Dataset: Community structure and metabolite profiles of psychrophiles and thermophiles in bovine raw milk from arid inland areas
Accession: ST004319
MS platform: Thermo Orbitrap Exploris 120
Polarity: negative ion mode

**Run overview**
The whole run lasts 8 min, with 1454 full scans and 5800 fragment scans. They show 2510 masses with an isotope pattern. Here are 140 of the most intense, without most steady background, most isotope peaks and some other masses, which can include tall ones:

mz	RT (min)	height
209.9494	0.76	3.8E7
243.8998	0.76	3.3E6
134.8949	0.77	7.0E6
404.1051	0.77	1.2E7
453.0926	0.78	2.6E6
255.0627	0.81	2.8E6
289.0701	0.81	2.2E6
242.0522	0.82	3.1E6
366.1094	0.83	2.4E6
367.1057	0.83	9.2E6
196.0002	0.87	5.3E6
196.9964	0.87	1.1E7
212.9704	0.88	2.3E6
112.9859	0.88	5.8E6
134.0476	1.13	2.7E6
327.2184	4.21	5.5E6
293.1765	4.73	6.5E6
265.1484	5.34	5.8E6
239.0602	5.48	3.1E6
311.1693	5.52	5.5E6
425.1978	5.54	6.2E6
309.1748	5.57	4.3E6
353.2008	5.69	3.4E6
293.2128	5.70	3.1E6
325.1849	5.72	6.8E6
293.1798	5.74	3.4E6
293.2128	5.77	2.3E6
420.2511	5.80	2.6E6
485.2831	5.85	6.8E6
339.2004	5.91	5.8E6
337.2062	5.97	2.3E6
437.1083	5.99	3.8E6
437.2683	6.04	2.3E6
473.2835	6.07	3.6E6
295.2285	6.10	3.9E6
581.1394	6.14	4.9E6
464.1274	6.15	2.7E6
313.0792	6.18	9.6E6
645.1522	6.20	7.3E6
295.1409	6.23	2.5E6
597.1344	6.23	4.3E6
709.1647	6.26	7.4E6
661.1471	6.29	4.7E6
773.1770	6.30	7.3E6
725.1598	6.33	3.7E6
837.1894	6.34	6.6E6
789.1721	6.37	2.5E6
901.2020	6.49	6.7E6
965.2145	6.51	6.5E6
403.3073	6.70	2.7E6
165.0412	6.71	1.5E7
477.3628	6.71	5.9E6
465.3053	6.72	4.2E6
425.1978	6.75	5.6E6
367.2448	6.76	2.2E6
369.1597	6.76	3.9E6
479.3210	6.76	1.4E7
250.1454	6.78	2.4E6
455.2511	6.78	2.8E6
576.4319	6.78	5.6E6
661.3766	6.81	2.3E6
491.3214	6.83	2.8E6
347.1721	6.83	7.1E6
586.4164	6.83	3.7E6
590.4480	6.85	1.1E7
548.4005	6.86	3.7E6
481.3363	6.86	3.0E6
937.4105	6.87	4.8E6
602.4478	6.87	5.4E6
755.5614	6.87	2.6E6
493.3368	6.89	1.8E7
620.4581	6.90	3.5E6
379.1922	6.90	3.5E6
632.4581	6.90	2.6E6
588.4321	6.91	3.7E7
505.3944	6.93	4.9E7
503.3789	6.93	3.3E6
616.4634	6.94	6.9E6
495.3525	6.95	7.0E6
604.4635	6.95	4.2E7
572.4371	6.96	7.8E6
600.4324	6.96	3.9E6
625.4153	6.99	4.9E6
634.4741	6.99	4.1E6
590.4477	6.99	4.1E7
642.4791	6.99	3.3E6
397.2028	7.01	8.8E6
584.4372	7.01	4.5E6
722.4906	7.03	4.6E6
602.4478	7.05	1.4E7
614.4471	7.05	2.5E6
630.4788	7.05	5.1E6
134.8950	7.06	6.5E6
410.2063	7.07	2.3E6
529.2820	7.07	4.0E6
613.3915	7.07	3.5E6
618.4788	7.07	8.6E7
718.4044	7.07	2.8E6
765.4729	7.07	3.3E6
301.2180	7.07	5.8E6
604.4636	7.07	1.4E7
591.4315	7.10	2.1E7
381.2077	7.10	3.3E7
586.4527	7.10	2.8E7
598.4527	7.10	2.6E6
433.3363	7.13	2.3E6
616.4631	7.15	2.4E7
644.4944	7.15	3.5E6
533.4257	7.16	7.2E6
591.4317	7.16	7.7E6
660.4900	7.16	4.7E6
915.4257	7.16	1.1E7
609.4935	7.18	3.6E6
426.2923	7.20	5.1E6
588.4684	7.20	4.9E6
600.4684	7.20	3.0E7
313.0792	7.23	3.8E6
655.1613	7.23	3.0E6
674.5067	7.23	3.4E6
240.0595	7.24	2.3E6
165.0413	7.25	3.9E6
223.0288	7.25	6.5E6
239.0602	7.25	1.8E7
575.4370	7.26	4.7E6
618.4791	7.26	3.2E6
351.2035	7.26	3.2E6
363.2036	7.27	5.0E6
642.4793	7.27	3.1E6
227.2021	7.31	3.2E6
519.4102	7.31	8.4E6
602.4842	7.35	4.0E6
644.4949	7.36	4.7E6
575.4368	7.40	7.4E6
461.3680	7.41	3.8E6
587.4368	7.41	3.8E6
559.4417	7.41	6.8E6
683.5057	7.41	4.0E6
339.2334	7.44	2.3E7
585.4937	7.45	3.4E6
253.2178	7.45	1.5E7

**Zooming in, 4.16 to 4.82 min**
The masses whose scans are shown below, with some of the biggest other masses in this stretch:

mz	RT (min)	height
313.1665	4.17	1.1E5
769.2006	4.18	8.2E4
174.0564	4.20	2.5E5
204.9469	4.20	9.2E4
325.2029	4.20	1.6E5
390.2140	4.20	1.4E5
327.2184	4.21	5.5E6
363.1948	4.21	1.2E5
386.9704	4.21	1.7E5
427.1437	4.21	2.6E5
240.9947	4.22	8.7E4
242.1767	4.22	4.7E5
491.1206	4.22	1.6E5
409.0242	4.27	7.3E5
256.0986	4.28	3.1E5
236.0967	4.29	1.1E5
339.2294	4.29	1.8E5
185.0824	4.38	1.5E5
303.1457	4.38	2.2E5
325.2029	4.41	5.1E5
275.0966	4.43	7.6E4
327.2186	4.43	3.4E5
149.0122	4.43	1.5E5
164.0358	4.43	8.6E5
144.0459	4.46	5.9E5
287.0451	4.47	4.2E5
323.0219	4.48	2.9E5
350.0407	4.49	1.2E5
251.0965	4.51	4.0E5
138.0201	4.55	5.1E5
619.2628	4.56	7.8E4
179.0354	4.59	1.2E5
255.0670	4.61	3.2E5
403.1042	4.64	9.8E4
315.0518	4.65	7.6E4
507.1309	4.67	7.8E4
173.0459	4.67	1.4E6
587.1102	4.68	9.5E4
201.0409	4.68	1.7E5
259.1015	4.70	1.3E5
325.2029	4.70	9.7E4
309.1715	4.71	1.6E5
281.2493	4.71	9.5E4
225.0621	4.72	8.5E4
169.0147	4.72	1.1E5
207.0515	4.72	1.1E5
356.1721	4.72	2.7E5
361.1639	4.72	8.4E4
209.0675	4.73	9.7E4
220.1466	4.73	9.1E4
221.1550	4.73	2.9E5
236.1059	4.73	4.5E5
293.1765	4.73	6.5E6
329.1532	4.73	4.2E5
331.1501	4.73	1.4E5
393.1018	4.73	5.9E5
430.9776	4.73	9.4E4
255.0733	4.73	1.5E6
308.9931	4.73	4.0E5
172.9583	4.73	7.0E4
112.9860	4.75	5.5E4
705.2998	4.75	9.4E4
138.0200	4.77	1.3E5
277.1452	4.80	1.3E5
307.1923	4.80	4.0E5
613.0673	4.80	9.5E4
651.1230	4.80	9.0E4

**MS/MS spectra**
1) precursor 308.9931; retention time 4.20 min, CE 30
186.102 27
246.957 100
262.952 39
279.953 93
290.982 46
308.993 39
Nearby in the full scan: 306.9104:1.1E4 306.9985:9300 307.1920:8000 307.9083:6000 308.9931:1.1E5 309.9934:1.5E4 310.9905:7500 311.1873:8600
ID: Reads as inorganic or metal-containing ion. (p = 0.80)

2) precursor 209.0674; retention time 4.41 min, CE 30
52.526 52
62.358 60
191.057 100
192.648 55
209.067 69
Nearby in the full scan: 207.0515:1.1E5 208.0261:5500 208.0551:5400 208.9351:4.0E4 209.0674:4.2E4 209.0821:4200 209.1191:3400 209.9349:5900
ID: Tentative composition C7H13O7-. A better scan would help confirm this. The spectrum may be mixed.

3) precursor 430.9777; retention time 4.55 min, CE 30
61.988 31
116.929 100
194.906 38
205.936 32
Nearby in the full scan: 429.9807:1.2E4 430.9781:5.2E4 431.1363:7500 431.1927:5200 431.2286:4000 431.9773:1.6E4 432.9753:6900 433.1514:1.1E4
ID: Reads as inorganic or metal-containing ion. (p = 0.65)

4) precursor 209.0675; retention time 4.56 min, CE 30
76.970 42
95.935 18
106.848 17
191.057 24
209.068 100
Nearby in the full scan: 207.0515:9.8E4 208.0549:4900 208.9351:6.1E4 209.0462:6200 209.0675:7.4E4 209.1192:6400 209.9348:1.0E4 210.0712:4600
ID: Tentative composition C7H13O7-. A better scan would help confirm this.

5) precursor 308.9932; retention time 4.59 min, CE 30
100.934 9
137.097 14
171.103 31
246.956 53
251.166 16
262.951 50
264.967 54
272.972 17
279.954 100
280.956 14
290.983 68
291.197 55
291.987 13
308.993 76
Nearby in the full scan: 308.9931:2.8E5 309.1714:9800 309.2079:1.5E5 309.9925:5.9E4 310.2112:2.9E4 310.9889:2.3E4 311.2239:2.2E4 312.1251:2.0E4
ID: Reads as inorganic or metal-containing ion. (p = 0.80)

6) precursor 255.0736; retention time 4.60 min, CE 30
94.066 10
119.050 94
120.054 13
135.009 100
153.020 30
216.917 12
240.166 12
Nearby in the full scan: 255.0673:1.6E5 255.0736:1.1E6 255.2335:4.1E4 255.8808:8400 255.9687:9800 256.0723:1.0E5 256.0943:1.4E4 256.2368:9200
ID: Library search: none. Ranked ion formulas (unconfirmed): C9H11N4O5-, score 0.32.

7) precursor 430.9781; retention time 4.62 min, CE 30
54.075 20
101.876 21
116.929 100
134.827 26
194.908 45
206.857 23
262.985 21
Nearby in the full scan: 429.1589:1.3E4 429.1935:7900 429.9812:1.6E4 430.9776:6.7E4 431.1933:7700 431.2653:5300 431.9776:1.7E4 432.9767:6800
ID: Reads as inorganic or metal-containing ion. (p = 0.65)

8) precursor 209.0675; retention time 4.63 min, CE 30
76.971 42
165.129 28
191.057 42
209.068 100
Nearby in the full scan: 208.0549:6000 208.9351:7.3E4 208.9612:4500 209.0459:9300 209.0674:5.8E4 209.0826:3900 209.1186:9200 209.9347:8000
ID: Tentative composition C7H13O7-. A better scan would help confirm this. The spectrum may be mixed.

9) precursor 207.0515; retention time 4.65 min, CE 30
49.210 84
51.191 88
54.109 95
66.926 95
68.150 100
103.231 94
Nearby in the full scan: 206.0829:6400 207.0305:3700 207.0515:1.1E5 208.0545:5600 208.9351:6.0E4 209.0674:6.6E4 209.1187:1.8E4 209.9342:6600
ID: Ion formula C7H11O7-; adduct and structure open. A better scan would help confirm this. Some main peaks are unassigned, so the spectrum may be mixed.

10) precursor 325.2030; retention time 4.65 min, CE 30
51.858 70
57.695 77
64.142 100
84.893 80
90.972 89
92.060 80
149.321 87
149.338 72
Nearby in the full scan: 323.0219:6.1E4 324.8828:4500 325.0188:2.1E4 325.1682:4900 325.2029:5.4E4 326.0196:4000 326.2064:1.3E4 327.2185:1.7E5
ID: Tentative composition C18H29O5-. Some main peaks are unassigned, so the spectrum may be mixed.

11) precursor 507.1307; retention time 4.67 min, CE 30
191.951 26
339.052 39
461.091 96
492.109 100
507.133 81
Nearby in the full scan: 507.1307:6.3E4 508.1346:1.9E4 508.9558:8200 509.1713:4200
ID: Tentative composition C27H23O10-. (p = 0.73).
Chance of each structure for C27H24O10 [M-H]-: COc1cc(C2c3c(cc(OC)c(O)c3OC)-c3oc4cc(O)cc(O)c4c(=O)c3C2CO)ccc1O (35%) | Neofusnaphthoquinone A, CCc1c(OC)cc2c(c1O)C(O)=C(C(C)c1c(OC)cc3c(c1O)C(=O)C=C(OC)C3=O)C(=O)C2=O (3%) | other (62%)
Fragment ions: m/z 339.052 C18H11O7- | m/z 492.109 C26H20O10-• | m/z 507.133 C27H23O10- (precursor)

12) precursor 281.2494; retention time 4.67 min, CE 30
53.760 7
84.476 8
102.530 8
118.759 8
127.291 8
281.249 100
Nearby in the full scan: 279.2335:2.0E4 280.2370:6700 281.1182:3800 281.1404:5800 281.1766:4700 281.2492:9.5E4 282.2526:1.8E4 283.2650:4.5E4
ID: Tentative composition C18H33O2-. A better scan would help confirm this.

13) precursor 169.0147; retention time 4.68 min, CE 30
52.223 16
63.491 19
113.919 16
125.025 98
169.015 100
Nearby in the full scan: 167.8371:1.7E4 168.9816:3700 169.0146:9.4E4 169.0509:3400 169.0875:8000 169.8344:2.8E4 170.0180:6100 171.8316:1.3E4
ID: Ion C7H5O5-, likely [M-H]- of C7H6O5; structure open. A better scan would help confirm this. (p = 0.88).
Fragment ions: m/z 125.025 C6H5O3- (loss of CO2) | m/z 169.015 C7H5O5- (precursor)

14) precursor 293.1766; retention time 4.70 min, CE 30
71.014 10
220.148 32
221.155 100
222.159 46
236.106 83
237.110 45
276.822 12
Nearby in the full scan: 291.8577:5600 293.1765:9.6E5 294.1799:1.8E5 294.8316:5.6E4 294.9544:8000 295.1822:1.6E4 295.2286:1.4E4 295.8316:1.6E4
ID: Ion C17H25O4-, likely [M-H]- of C17H26O4; structure open. (p = 0.93).
Chance of each structure for C17H26O4 [M-H]-: CC(C)(C)C1=CC(O)(CCC(=O)O)C=C(C(C)(C)C)C1=O (32%) | 2-(3,5-ditert-butyl-4-hydroxyphenoxy)propanoic acid, CC(Oc1cc(C(C)(C)C)c(O)c(C(C)(C)C)c1)C(=O)O (10%) | other (58%)
Fragment ions: m/z 71.014 C3H3O2- | m/z 220.148 C14H20O2-• | m/z 221.155 C14H21O2- (loss of C3H4O2) | m/z 236.106 C13H16O4-•

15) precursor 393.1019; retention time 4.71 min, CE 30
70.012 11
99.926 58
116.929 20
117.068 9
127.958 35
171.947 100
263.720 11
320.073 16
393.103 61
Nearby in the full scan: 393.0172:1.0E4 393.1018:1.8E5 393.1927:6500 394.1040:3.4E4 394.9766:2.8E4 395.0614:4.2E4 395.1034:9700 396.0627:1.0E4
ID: Reads as metal adduct ion. (p = 0.57)

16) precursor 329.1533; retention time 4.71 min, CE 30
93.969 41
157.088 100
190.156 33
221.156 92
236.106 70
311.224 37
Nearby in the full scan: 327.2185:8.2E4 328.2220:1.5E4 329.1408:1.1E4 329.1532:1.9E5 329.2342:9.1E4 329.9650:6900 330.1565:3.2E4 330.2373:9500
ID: Elutes with scan 14, and the two masses fit one molecule, C17H26O4, as [M-H]- there and [M+Cl]- here. Tentatively CC(C)(C)C1=CC(O)(CCC(=O)O)C=C(C(C)(C)C)C1=O (C17H26O4, [M+Cl]-). This ion alone may not settle the call. (p = 0.64).
Fragment ions: m/z 157.088 C8H13O3- | m/z 221.156 C14H21O2-

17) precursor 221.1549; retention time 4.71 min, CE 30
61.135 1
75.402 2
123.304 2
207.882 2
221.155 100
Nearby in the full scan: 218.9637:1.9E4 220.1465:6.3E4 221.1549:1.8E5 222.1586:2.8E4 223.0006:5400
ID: Appears at about the same time as scan 14, which has this ion among its fragments, so it may be a piece formed before the scan. From this scan alone: Ion formula C14H21O2-; adduct and structure open. May be an in-source fragment.

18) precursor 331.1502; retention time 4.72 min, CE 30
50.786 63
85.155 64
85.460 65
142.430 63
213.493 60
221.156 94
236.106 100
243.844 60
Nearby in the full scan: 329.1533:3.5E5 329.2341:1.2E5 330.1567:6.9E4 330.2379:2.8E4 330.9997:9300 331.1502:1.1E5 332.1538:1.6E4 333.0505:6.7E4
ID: Tentative composition C17H26ClO4-. What was isolated is the M+2 isotope of that ion.

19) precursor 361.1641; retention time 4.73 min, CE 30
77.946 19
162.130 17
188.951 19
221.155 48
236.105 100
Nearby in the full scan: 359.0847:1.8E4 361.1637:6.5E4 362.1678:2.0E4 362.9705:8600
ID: Elutes with scan 16, and the two masses fit one molecule, C17H26O4, as [M+Cl]- there and [M-H+HCOONa]- here. Tentatively CC(C)(C)C1=CC(O)(CCC(=O)O)C=C(C(C)(C)C)C1=O (C17H26O4, [M-H+HCOONa]-). This ion alone may not settle the call. (p = 0.54).
Fragment ions: m/z 221.155 C14H21O2- | m/z 236.105 C13H16O4-•

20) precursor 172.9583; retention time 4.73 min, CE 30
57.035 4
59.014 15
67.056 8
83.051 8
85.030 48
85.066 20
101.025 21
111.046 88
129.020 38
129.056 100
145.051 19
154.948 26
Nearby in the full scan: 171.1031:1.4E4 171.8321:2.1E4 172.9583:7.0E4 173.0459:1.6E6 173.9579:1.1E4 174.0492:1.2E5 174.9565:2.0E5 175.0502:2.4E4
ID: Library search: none. No confident formula. The spectrum may be mixed.

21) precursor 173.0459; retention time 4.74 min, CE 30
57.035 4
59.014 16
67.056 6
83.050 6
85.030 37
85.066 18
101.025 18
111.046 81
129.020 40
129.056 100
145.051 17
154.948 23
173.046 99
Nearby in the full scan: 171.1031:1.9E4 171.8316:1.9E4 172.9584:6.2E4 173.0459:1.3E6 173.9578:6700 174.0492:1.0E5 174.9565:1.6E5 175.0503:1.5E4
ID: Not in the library, but it fragments like 3-Hydroxyglutaric acid (O=C(O)CC(O)CC(=O)O) offset by +26.0157 = +C2H2. Ion C7H9O5-, neutral C7H10O5. The formula is firmer than the structure.
Fragment ions: m/z 57.035 C3H5O- | m/z 59.014 C2H3O2- | m/z 67.056 C5H7- | m/z 83.050 C5H7O- (loss of C2H2O4) | m/z 85.030 C4H5O2- (loss of C3H4O3) | m/z 85.066 C5H9O- (loss of C2O4) | m/z 101.025 C4H5O3- (loss of C3H4O2) | m/z 111.046 C6H7O2- (loss of CH2O3) | m/z 129.020 C5H5O4- (loss of C2H4O) | m/z 129.056 C6H9O3- (loss of CO2) | m/z 173.046 C7H9O5- (precursor)

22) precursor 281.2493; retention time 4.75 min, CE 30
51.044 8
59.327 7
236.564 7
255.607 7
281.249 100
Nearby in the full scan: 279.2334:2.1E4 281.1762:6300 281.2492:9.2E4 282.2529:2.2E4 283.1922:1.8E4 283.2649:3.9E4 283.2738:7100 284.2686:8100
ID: Tentative composition C18H33O2-. A better scan would help confirm this.

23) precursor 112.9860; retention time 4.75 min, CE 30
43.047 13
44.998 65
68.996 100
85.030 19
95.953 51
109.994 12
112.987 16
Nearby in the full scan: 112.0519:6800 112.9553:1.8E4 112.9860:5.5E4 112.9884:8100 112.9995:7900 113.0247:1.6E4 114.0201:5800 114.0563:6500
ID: Tentatively Trifluoroacetic acid, O=C(O)C(F)(F)F (C2HF3O2, [M-H]-). Some main peaks are unassigned, so the spectrum may be mixed.

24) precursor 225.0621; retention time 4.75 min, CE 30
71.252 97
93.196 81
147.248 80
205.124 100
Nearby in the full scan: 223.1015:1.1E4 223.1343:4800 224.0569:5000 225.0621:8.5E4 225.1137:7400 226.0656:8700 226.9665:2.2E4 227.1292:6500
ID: Ion formula C7H13O8-; adduct and structure open. A better scan would help confirm this. Some main peaks are unassigned, so the spectrum may be mixed.

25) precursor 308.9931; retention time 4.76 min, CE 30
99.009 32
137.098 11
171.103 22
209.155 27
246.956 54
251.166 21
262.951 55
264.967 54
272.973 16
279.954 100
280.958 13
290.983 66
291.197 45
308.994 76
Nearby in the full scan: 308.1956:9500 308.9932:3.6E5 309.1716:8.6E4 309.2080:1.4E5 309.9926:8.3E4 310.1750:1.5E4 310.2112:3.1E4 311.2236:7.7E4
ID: Reads as inorganic or metal-containing ion. (p = 0.80)

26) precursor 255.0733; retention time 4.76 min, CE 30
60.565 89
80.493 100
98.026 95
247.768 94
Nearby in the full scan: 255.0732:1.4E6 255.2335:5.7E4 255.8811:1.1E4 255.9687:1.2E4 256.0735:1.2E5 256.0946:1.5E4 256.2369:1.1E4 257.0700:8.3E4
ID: Tentative composition C8H15O9-. This ion alone may not settle the call.

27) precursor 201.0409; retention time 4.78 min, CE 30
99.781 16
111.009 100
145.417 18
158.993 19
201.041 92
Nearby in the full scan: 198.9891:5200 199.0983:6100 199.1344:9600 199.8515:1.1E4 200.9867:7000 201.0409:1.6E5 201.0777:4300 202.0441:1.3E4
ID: Ion formula C8H9O6-; adduct and structure open. A better scan would help confirm this. (p = 0.97).
Chance of each structure for C8H10O6 [M-H]-: 2-(1,2-dihydroxypropyl)-1,3-dioxepine-4,7-dione, CC(O)C(O)C1OC(=O)C=CC(=O)O1 (24%) | [5-(2-hydroxyethyl)-2-oxo-1,3-dioxol-4-yl]methyl acetate, CC(=O)OCc1oc(=O)oc1CCO (10%) | 2-[2-(2-ethoxy-2-oxoethyl)-3-oxooxiran-2-yl]acetic acid, CCOC(=O)CC1(CC(=O)O)OC1=O (8%) | other (58%)
Fragment ions: m/z 111.009 C5H3O3- (loss of C3H6O3) | m/z 201.041 C8H9O6- (precursor)

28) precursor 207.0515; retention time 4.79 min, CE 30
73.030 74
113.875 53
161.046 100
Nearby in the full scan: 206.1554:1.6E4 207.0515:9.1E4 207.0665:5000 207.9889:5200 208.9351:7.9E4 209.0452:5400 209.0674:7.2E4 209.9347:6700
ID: Ion formula C7H11O7-; adduct and structure open. (p = 1.00).
Fragment ions: m/z 73.030 C3H5O2- | m/z 161.046 C6H9O5- (loss of CH2O2)

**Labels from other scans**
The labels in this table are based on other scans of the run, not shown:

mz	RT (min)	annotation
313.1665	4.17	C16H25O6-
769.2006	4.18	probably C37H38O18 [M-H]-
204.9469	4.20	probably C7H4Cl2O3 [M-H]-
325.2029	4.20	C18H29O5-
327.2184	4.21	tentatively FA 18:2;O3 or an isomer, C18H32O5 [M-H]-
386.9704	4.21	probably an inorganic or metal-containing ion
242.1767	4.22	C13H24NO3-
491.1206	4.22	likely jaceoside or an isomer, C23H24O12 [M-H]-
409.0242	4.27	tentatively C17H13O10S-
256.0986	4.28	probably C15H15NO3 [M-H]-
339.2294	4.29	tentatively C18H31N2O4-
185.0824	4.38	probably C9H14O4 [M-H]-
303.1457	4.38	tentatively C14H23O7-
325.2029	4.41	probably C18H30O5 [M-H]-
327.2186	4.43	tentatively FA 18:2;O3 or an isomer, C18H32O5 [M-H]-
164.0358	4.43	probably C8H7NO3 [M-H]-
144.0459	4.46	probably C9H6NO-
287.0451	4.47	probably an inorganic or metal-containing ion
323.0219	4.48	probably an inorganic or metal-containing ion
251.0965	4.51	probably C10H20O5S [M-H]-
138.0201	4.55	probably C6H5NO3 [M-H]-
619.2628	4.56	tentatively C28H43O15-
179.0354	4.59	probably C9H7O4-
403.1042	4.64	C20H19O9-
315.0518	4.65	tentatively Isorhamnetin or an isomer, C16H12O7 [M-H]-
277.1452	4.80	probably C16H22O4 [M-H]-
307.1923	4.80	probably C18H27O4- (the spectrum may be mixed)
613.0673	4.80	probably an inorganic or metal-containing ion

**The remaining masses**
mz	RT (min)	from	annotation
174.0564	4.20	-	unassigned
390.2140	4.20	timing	probably [M+NO3]- of the molecule that gives 327.2184 (tentatively FA 18:2;O3 or an isomer)
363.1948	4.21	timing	probably [M+Cl]- of the molecule that gives 327.2184 (tentatively FA 18:2;O3 or an isomer)
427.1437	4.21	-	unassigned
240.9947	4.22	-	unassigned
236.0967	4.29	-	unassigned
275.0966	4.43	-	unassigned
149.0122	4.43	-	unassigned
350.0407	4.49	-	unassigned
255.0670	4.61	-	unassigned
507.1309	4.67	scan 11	tentatively C27H23O10-
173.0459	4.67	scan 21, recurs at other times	C7H9O5- (perhaps background, or a peak's tail)
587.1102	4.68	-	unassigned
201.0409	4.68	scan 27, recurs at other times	probably C8H9O6- (perhaps background, or a peak's tail)
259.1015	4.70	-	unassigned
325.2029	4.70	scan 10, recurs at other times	tentatively C18H29O5- (the spectrum may be mixed) (perhaps background, or a peak's tail)
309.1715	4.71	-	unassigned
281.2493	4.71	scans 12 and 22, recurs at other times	tentatively C18H33O2- (perhaps background, or a peak's tail)
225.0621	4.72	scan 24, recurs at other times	probably C7H13O8- (the spectrum may be mixed) (perhaps background, or a peak's tail)
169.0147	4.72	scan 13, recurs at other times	probably C7H6O5 [M-H]- (perhaps background, or a peak's tail)
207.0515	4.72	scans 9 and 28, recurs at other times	probably C7H11O7- (the spectrum may be mixed) (perhaps background, or a peak's tail)
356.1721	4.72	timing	probably [M+NO3]- of the molecule that gives 329.1532 (tentatively CC(C)(C)C1=CC(O)(CCC(=O)O)C=C(C(C)(C)C)C1=O), usually a lab contaminant
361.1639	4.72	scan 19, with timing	probably [M-H+HCOONa]- of the molecule that gives 329.1532 (tentatively CC(C)(C)C1=CC(O)(CCC(=O)O)C=C(C(C)(C)C)C1=O), usually a lab contaminant
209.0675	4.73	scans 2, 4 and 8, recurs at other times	tentatively C7H13O7- (the spectrum may be mixed) (perhaps background, or a peak's tail)
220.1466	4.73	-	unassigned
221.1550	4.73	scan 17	probably C14H21O2-
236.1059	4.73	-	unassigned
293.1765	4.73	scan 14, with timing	probably [M-H]- of the molecule that gives 329.1532 (tentatively CC(C)(C)C1=CC(O)(CCC(=O)O)C=C(C(C)(C)C)C1=O), usually a lab contaminant
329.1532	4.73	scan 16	tentatively CC(C)(C)C1=CC(O)(CCC(=O)O)C=C(C(C)(C)C)C1=O, C17H26O4 [M+Cl]-, usually a lab contaminant
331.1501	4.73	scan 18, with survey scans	probably an isotope peak of 329.1532
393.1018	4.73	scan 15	probably a metal adduct ion
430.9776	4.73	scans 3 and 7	probably an inorganic or metal-containing ion
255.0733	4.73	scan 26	tentatively C8H15O9-
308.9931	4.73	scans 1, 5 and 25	probably an inorganic or metal-containing ion
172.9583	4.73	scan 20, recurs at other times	unassigned (perhaps background, or a peak's tail)
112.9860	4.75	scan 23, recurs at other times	tentatively Trifluoroacetic acid, C2HF3O2 [M-H]- (the spectrum may be mixed), usually a lab contaminant (perhaps background, or a peak's tail)
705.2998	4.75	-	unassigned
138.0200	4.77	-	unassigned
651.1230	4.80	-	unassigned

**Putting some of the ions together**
- At 4.21 min, 3 masses probably come from one molecule, tentatively FA 18:2;O3 or an isomer (C18H32O5): 327.2184 [M-H]-, 363.1948 [M+Cl]- and 390.2140 [M+NO3]-.
- At 4.73 min, 4 masses probably come from one molecule, tentatively CC(C)(C)C1=CC(O)(CCC(=O)O)C=C(C(C)(C)C)C1=O (C17H26O4), usually a lab contaminant: 329.1532 [M+Cl]-, 293.1765 [M-H]-, 356.1721 [M+NO3]- and 361.1639 [M-H+HCOONa]-.